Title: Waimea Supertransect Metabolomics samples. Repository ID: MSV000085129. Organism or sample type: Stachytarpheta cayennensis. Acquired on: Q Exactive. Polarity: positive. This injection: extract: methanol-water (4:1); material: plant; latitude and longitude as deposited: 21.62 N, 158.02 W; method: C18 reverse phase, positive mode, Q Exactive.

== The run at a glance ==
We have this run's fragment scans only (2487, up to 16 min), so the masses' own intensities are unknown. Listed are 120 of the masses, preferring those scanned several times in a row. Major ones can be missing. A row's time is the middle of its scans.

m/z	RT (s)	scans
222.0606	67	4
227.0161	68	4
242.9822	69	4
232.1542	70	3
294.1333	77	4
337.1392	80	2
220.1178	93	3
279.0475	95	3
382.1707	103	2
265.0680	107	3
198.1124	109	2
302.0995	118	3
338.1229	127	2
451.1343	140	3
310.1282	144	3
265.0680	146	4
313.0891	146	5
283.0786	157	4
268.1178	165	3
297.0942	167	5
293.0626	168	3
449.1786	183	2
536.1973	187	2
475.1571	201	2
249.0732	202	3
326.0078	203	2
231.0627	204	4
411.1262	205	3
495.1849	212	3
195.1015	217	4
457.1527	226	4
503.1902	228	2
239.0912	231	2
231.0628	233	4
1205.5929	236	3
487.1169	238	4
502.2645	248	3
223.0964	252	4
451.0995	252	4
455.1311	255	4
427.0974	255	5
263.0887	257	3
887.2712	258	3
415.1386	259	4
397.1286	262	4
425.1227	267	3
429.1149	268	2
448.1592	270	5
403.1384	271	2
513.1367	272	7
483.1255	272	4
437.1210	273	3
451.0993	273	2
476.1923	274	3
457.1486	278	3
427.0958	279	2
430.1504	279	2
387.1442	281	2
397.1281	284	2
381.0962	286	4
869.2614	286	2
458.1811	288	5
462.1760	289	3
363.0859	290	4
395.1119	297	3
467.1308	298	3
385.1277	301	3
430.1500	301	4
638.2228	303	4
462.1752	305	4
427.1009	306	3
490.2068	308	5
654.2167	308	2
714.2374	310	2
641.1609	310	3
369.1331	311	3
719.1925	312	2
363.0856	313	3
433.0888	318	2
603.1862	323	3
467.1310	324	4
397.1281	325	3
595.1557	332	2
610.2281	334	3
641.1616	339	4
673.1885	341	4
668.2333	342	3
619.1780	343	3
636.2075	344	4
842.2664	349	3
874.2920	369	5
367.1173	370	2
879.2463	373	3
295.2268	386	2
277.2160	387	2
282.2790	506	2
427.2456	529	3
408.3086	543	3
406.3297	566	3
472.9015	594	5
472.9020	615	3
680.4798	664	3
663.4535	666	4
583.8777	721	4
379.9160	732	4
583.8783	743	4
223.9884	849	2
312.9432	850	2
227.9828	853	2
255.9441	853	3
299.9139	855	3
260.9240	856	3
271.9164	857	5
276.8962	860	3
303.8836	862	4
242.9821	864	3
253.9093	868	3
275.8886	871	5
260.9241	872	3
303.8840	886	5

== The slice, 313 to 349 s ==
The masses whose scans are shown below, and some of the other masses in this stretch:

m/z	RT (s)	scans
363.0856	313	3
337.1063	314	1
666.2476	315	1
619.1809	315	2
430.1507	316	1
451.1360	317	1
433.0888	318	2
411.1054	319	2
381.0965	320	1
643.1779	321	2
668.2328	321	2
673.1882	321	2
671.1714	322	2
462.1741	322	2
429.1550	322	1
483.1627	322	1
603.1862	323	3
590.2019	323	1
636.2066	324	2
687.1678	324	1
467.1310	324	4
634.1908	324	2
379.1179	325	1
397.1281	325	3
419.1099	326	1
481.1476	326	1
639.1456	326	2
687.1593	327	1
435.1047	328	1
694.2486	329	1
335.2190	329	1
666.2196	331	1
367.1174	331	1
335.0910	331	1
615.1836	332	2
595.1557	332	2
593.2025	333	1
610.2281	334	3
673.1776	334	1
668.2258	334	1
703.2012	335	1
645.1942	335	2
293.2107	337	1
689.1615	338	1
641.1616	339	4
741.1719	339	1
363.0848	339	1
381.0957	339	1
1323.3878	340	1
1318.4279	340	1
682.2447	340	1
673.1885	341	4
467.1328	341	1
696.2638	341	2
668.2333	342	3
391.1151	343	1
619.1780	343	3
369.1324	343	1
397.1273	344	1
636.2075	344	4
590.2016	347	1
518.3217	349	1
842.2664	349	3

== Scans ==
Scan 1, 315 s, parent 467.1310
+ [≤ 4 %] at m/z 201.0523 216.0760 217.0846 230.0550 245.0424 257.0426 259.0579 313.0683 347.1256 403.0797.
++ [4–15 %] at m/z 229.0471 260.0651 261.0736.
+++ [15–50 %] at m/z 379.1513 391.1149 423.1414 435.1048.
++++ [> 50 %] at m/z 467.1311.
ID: Ion C23H24NaO9+, likely [M+Na]+ of C23H24O9; structure open. (p = 0.97).
Fragment ions:
  201.0523: C10H10NaO3+
  229.0471: C11H10NaO4+
  245.0424: C11H10NaO5+
  257.0426: C12H10NaO5+
  261.0736: C12H14NaO5+
  313.0683: C15H14NaO6+
  347.1256: C20H20NaO4+
  423.1414: C22H24NaO7+ loss of CO2
  435.1048: C22H20NaO8+ loss of CH4O
  467.1311: precursor

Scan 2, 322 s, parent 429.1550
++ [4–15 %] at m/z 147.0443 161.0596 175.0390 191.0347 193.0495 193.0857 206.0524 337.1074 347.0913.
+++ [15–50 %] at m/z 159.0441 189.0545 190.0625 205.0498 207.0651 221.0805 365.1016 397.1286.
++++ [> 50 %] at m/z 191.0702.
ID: Ion C23H25O8+, likely [M+H]+ of C23H24O8; structure open. (p = 0.87).
Chance of each structure for C23H24O8 [M+H]+:
  COC(=O)C=Cc1ccc(OCOc2ccc(C=CC(=O)OC)cc2OC)c(OC)c1 0.18
  COC(=O)C=Cc1cc(OC)c2c(c1)C(C(=O)OC)C(c1ccc(OC)c(OC)c1)O2 0.07
  other 0.75
Fragment ions:
  147.0443: C9H7O2+
  159.0441: C10H7O2+
  161.0596: C10H9O2+
  175.0390: C10H7O3+
  189.0545: C11H9O3+
  190.0625: C11H10O3+•
  191.0347: C10H7O4+
  191.0702: C11H11O3+
  193.0495: C10H9O4+
  193.0857: C11H13O3+
  205.0498: C11H9O4+
  207.0651: C11H11O4+
  221.0805: C12H13O4+
  337.1074: C20H17O5+ loss of C3H8O3
  347.0913: C21H15O5+
  397.1286: C22H21O7+ loss of CH4O

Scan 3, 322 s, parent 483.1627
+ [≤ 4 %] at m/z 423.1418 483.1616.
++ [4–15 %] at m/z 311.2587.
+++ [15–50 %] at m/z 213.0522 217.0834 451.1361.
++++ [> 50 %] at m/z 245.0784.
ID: Best ion formula, uncertain: C24H28NaO9+. (p = 0.62).
Chance of each structure for C24H28O9 [M+Na]+:
  COC(=O)C=CC1=CC2C(=O)C(OC)(OC)C1C(C(=O)OC)C2c1ccc(OC)c(OC)c1 0.36
  other 0.64
Fragment ions:
  213.0522: C11H10NaO3+
  217.0834: C11H14NaO3+
  245.0784: C12H14NaO4+
  451.1361: C23H24NaO8+ loss of CH4O
  483.1616: precursor

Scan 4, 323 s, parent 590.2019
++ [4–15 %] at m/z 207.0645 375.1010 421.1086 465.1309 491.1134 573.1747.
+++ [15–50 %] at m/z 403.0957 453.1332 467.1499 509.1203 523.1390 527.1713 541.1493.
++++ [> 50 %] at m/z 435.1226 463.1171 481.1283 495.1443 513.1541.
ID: Ion C32H32NO10+, likely [M+NH4]+ of C32H28O10; structure open. (p = 0.91).
Fragment ions:
  453.1332: C28H21O6+
  467.1499: C29H23O6+
  481.1283: C29H21O7+
  491.1134: C30H19O7+
  495.1443: C30H23O7+
  513.1541: C30H25O8+ loss of C2H7NO2
  523.1390: C31H23O8+
  527.1713: C31H27O8+ loss of CH5NO2
  541.1493: C31H25O9+

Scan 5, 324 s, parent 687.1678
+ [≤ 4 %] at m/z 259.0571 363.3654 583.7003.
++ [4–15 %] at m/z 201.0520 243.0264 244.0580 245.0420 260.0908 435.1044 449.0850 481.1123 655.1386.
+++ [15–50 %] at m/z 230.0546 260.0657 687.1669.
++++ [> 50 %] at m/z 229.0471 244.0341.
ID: Ion C34H32NaO14+, likely [M+Na]+ of C34H32O14; structure open. (p = 0.79).
Fragment ions:
  201.0520: C10H10NaO3+
  229.0471: C11H10NaO4+
  230.0546: C11H11NaO4+•
  243.0264: C11H8NaO5+
  244.0341: C11H9NaO5+•
  245.0420: C11H10NaO5+
  260.0657: C12H13NaO5+•
  449.0850: C22H18NaO9+
  481.1123: C23H22NaO10+
  687.1669: precursor

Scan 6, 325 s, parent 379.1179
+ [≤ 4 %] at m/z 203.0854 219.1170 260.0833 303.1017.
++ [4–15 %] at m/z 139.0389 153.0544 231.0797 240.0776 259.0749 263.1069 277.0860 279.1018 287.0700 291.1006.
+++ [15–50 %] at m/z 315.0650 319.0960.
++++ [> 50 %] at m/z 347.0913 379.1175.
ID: The ion is C22H19O6+. (p = 0.99).
Fragment ions:
  139.0389: C7H7O3+
  153.0544: C8H9O3+
  203.0854: C16H11+
  219.1170: C17H15+
  263.1069: C18H15O2+
  277.0860: C18H13O3+
  279.1018: C18H15O3+
  287.0700: C19H11O3+ loss of C3H8O3
  303.1017: C20H15O3+ loss of C2H4O3
  315.0650: C20H11O4+
  347.0913: C21H15O5+ loss of CH4O
  379.1175: precursor

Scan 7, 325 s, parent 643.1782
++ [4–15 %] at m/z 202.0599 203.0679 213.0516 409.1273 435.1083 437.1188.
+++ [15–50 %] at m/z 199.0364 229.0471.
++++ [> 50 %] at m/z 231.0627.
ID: Ion C33H32NaO12+, likely [M+Na]+ of C33H32O12; structure open. (p = 0.79).
Fragment ions:
  199.0364: C10H8NaO3+
  203.0679: C10H12NaO3+
  229.0471: C11H10NaO4+
  231.0627: C11H12NaO4+
  409.1273: C21H22NaO7+
  435.1083: C24H19O8+
  437.1188: C31H17O3+

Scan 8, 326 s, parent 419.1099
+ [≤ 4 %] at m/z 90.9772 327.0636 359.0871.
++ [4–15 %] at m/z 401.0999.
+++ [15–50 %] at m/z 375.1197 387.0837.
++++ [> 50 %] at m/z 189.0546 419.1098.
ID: Ion C22H20NaO7+, likely [M+Na]+ of C22H20O7; structure open. (p = 0.92).
Fragment ions:
  189.0546: C11H9O3+
  387.0837: C21H16NaO6+ loss of CH4O
  401.0999: C22H18NaO6+ loss of H2O
  419.1098: precursor

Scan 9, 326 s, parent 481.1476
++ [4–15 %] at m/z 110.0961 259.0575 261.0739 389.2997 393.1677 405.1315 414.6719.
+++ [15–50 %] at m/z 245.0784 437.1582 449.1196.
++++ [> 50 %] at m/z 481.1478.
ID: Ion C24H26NaO9+, likely [M+Na]+ of C24H26O9; structure open. (p = 0.91).
Fragment ions:
  245.0784: C12H14NaO4+
  259.0575: C12H12NaO5+
  261.0739: C12H14NaO5+
  393.1677: C22H26NaO5+ loss of C2O4
  405.1315: C22H22NaO6+ loss of C2H4O3
  437.1582: C23H26NaO7+ loss of CO2
  481.1478: precursor

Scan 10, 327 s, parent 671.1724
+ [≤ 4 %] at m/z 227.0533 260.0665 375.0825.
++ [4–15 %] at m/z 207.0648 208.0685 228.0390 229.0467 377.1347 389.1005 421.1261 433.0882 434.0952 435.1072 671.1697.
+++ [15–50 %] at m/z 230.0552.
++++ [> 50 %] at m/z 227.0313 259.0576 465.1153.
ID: Ion C34H32NaO13+, likely [M+Na]+ of C34H32O13; structure open. (p = 0.70).
Fragment ions:
  207.0648: C11H11O4+
  227.0313: C11H8NaO4+
  229.0467: C11H10NaO4+
  230.0552: C11H11NaO4+•
  259.0576: C12H12NaO5+
  389.1005: C21H18NaO6+
  421.1261: C22H22NaO7+
  465.1153: C23H22NaO9+
  671.1697: precursor

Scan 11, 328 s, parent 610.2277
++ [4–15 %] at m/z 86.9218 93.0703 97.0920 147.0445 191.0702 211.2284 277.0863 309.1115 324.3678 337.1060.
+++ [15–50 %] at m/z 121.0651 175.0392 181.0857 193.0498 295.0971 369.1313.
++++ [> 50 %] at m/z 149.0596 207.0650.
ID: Ion C32H36NO11+, likely [M+NH4]+ of C32H32O11; structure open. (p = 0.77).
Fragment ions:
  93.0703: C7H9+
  121.0651: C8H9O+
  147.0445: C9H7O2+
  149.0596: C9H9O2+
  175.0392: C10H7O3+
  181.0857: C10H13O3+
  191.0702: C11H11O3+
  193.0498: C10H9O4+
  207.0650: C11H11O4+
  277.0863: C18H13O3+
  295.0971: C18H15O4+

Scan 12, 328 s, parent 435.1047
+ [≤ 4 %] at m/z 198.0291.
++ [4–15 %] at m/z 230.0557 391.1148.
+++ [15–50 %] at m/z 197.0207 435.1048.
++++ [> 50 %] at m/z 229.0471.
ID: The ion is C22H20NaO8+. (p = 0.96).
Fragment ions:
  197.0207: C10H6NaO3+
  229.0471: C11H10NaO4+
  435.1048: precursor

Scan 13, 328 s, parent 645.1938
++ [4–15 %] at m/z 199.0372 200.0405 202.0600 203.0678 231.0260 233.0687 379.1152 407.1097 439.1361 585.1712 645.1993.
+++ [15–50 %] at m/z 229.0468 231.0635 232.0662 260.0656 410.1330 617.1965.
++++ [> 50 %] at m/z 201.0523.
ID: Best ion formula, uncertain: C33H34NaO12+. Another ion of the same compound would help confirm this. (p = 0.60).
Fragment ions:
  199.0372: C10H8NaO3+
  201.0523: C10H10NaO3+
  203.0678: C10H12NaO3+
  229.0468: C11H10NaO4+
  231.0260: C10H8NaO5+
  231.0635: C11H12NaO4+
  260.0656: C12H13NaO5+•
  379.1152: C20H20NaO6+
  439.1361: C22H24NaO8+
  645.1993: precursor

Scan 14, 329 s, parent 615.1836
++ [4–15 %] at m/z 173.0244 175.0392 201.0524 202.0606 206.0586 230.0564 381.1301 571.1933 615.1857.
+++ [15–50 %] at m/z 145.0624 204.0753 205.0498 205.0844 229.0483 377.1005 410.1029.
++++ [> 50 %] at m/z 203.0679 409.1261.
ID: Elutes with scan 11, and together they fit one molecule, C32H32O11, as [M+NH4]+ there and [M+Na]+ here. The ion is then C32H32NaO11+.
Fragment ions:
  145.0624: C8H10NaO+
  175.0392: C10H7O3+
  201.0524: C10H10NaO3+
  203.0679: C10H12NaO3+
  204.0753: C10H13NaO3+•
  205.0498: C11H9O4+
  205.0844: C10H14NaO3+
  206.0586: C11H10O4+•
  229.0483: C11H10NaO4+
  377.1005: C20H18NaO6+
  409.1261: C21H22NaO7+
  615.1857: precursor

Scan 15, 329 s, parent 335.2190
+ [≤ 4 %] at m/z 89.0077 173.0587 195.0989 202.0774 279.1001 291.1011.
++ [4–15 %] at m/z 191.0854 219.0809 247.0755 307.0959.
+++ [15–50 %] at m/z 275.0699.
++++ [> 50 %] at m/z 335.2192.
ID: The ion is C18H32NaO4+. Another ion of the same compound would help confirm this.

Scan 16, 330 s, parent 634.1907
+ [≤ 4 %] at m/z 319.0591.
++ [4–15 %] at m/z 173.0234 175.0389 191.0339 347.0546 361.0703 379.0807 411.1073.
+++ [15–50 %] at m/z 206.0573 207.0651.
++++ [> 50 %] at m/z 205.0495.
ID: Best ion formula, uncertain: C33H32NO12+. (p = 0.61).
Fragment ions:
  175.0389: C10H7O3+
  191.0339: C10H7O4+
  205.0495: C11H9O4+
  206.0573: C11H10O4+•
  207.0651: C11H11O4+
  411.1073: C22H19O8+

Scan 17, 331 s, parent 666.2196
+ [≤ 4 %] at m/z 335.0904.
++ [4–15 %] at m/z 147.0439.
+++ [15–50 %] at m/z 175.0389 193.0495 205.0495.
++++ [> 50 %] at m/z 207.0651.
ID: Best ion formula, uncertain: C34H36NO13+. Another ion of the same compound would help confirm this. (p = 0.63).
Fragment ions:
  147.0439: C9H7O2+
  175.0389: C10H7O3+
  193.0495: C10H9O4+
  205.0495: C11H9O4+
  207.0651: C11H11O4+

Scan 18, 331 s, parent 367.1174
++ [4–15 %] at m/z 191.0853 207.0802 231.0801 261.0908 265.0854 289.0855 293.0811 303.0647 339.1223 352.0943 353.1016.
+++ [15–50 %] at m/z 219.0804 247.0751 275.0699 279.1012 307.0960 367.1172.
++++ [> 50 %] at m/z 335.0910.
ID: The ion is C21H19O6+.

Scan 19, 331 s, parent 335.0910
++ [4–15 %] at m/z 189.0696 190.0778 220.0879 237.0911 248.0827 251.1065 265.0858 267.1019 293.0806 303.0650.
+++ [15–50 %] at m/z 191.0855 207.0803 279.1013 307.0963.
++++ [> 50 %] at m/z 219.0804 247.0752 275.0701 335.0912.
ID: The ion is C20H15O5+. (p = 1.00).
Fragment ions:
  189.0696: C15H9+
  191.0855: C15H11+
  207.0803: C15H11O+
  219.0804: C16H11O+
  237.0911: C16H13O2+ loss of C4H2O3
  247.0752: C17H11O2+ loss of C3H4O3
  251.1065: C17H15O2+ loss of C3O3
  265.0858: C17H13O3+ loss of C3H2O2
  275.0701: C18H11O3+ loss of C2H4O2
  279.1013: C18H15O3+ loss of C2O2
  293.0806: C18H13O4+ loss of C2H2O
  303.0650: C19H11O4+ loss of CH4O
  307.0963: C19H15O4+ loss of CO
  335.0912: precursor

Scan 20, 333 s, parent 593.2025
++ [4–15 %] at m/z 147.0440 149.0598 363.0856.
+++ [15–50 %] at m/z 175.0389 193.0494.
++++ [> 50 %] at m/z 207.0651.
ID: Elutes with scan 11, and the two masses fit one molecule, C32H32O11, as [M+NH4]+ there and [M+H]+ here. That would make the ion C32H33O11+.
Fragment ions:
  147.0440: C9H7O2+
  149.0598: C9H9O2+
  175.0389: C10H7O3+
  193.0494: C10H9O4+
  207.0651: C11H11O4+

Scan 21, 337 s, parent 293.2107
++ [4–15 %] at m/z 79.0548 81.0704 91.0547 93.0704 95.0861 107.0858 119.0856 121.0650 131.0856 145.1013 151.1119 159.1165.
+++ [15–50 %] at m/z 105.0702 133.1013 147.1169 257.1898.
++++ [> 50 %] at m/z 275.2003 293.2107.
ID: Ion C18H29O3+, likely [M+H]+ of C18H28O3; structure open. (p = 0.84).
Chance of each structure for C18H28O3 [M+H]+:
  10-OPDA, CCC=CCC1C=CC(=O)C1CCCCCCCC(=O)O 0.08
  8-[3-oxo-2-[(E)-pent-2-enyl]cyclopenten-1-yl]octanoic acid, CCC=CCC1=C(CCCCCCCC(=O)O)CCC1=O 0.08
  other 0.84
Fragment ions:
  79.0548: C6H7+
  81.0704: C6H9+
  91.0547: C7H7+
  93.0704: C7H9+
  95.0861: C7H11+
  105.0702: C8H9+
  107.0858: C8H11+
  119.0856: C9H11+
  121.0650: C8H9O+
  131.0856: C10H11+
  133.1013: C10H13+
  145.1013: C11H13+
  147.1169: C11H15+
  151.1119: C10H15O+
  159.1165: C12H15+
  257.1898: C18H25O+ loss of 2 H2O
  275.2003: C18H27O2+ loss of H2O
  293.2107: precursor

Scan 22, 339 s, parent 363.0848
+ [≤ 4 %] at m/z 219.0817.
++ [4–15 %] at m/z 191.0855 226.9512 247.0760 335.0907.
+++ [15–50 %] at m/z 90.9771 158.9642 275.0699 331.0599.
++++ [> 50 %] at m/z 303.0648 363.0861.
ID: Best ion formula, uncertain: C21H15O6+.

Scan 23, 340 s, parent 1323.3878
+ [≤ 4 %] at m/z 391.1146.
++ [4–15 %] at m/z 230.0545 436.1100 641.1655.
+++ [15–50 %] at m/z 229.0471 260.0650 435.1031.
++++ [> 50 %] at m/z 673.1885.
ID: Best ion formula, uncertain: C68H68NaO26+. Much of the strong signal is not assigned to this ion.

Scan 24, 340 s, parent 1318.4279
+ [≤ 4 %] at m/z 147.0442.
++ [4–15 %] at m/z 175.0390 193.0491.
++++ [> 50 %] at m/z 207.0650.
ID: Ion C68H72NO26+, likely [2M+NH4]+ of C34H34O13; structure open. Another ion of the same compound would help confirm this. (p = 0.73).
Fragment ions:
  175.0390: C10H7O3+
  193.0491: C10H9O4+
  207.0650: C11H11O4+

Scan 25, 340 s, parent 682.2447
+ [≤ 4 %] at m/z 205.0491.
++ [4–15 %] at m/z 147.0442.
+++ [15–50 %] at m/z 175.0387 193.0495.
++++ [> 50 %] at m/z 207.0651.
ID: No formula scored well. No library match.

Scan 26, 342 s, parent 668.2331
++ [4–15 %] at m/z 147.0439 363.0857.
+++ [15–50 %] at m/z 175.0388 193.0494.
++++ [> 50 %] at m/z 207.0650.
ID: Comes out with scan 24, and the two masses fit one molecule, C34H34O13, as [2M+NH4]+ there and [M+NH4]+ here. So this ion is probably C34H38NO13+.
Fragment ions:
  147.0439: C9H7O2+
  175.0388: C10H7O3+
  193.0494: C10H9O4+
  207.0650: C11H11O4+

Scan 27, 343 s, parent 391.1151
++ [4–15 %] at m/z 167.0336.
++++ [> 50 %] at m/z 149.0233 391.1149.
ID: Best ion formula, uncertain: C21H20NaO6+. This scan alone may not settle the call. (p = 0.78).
Fragment ions:
  149.0233: C8H5O3+
  167.0336: C8H7O4+
  391.1149: precursor

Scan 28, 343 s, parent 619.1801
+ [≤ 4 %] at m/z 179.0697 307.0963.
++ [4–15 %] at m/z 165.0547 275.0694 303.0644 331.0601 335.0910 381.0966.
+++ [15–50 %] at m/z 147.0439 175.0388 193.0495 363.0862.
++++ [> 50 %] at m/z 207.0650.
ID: Best ion formula, uncertain: C33H31O12+. (p = 0.75).
Fragment ions:
  147.0439: C9H7O2+
  165.0547: C9H9O3+
  175.0388: C10H7O3+
  193.0495: C10H9O4+
  207.0650: C11H11O4+
  331.0601: C20H11O5+
  363.0862: C21H15O6+

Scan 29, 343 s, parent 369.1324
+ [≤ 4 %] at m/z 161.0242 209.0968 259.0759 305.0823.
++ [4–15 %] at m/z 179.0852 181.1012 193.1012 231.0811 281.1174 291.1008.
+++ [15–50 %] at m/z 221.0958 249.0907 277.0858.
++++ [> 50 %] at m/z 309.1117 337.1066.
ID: Ion C21H21O6+, likely [M+H]+ of C21H20O6; structure open.

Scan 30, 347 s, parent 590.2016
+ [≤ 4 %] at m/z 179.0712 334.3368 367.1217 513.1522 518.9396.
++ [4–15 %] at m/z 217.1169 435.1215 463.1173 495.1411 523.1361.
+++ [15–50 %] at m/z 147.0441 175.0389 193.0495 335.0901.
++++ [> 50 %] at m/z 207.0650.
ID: Ion C32H32NO10+, likely [M+NH4]+ of C32H28O10; structure open. This scan alone may not settle the call. (p = 0.84).
Fragment ions:
  147.0441: C9H7O2+
  175.0389: C10H7O3+
  193.0495: C10H9O4+
  207.0650: C11H11O4+
  463.1173: C29H19O6+

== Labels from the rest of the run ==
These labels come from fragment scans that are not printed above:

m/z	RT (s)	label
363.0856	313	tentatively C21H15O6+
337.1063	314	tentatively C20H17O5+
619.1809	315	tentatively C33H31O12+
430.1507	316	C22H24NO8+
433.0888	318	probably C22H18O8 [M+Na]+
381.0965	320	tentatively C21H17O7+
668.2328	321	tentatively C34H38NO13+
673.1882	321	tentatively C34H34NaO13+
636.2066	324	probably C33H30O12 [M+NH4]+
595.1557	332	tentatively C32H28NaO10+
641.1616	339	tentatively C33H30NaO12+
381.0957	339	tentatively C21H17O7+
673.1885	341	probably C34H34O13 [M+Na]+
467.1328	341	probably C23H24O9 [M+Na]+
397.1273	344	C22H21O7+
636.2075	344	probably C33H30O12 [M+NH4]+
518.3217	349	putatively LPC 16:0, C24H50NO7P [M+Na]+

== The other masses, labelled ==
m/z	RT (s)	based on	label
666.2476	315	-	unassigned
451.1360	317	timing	probably [M+Na]+ of the molecule that gives 429.1550 (C23H24O8)
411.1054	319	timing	probably [M+H]+ of the molecule that gives 433.0888 (C22H18O8)
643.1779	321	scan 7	probably C33H32O12 [M+Na]+
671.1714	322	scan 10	probably C34H32O13 [M+Na]+
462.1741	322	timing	probably [M+NH4]+ of the molecule that gives 467.1310 (C23H24O9)
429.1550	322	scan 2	probably C23H24O8 [M+H]+
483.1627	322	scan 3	tentatively C24H28NaO9+
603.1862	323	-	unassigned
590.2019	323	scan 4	probably C32H28O10 [M+NH4]+
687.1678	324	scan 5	probably C34H32O14 [M+Na]+
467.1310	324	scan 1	probably C23H24O9 [M+Na]+
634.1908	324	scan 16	tentatively C33H32NO12+
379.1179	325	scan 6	C22H19O6+
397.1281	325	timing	probably [M+H]+ of the molecule that gives 419.1099 (C22H20O7)
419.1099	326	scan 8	probably C22H20O7 [M+Na]+
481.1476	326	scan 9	probably C24H26O9 [M+Na]+
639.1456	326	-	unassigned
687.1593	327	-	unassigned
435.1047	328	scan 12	C22H20NaO8+
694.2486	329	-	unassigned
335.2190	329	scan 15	probably C18H32NaO4+
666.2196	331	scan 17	tentatively C34H36NO13+
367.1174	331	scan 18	probably C21H19O6+
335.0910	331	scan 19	C20H15O5+
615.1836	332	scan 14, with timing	probably [M+Na]+ of the molecule that gives 610.2281 (C32H32O11)
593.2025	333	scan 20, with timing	probably [M+H]+ of the molecule that gives 610.2281 (C32H32O11)
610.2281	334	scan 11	probably C32H32O11 [M+NH4]+
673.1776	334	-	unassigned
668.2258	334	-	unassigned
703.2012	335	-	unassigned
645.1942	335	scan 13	tentatively C33H34NaO12+
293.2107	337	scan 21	probably C18H28O3 [M+H]+
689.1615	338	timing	probably [M+K]+ of the molecule that gives 673.1885 (C34H34O13)
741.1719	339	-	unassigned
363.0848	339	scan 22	tentatively C21H15O6+
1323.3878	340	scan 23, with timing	probably [2M+Na]+ of the molecule that gives 673.1885 (C34H34O13)
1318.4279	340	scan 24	probably C34H34O13 [2M+NH4]+
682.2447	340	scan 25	unassigned
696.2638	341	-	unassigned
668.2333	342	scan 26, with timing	probably [M+NH4]+ of the molecule that gives 673.1885 (C34H34O13)
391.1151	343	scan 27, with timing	probably [M+Na]+ of the molecule that gives 369.1324 (C21H20O6)
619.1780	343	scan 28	tentatively C33H31O12+
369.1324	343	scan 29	probably C21H20O6 [M+H]+
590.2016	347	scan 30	probably C32H28O10 [M+NH4]+
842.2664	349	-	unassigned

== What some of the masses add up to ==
- At 318 s, 2 masses probably come from one molecule, C22H18O8: 433.0888 [M+Na]+ and 411.1054 [M+H]+.
- At 322 s, 2 masses probably come from one molecule, C23H24O8: 429.1550 [M+H]+ and 451.1360 [M+Na]+.
- At 324 s, 2 masses probably come from one molecule, C23H24O9: 467.1310 [M+Na]+ and 462.1741 [M+NH4]+.
- At 326 s, 2 masses probably come from one molecule, C22H20O7: 419.1099 [M+Na]+ and 397.1281 [M+H]+.
- At 334 s, 3 masses probably come from one molecule, C32H32O11: 610.2281 [M+NH4]+, 593.2025 [M+H]+ and 615.1836 [M+Na]+.
- At 341 s, 4 masses probably come from one molecule, C34H34O13: 673.1885 [M+Na]+, 668.2333 [M+NH4]+, 689.1615 [M+K]+ and 1323.3878 [2M+Na]+.
- At 343 s, 2 masses probably come from one molecule, C21H20O6: 369.1324 [M+H]+ and 391.1151 [M+Na]+.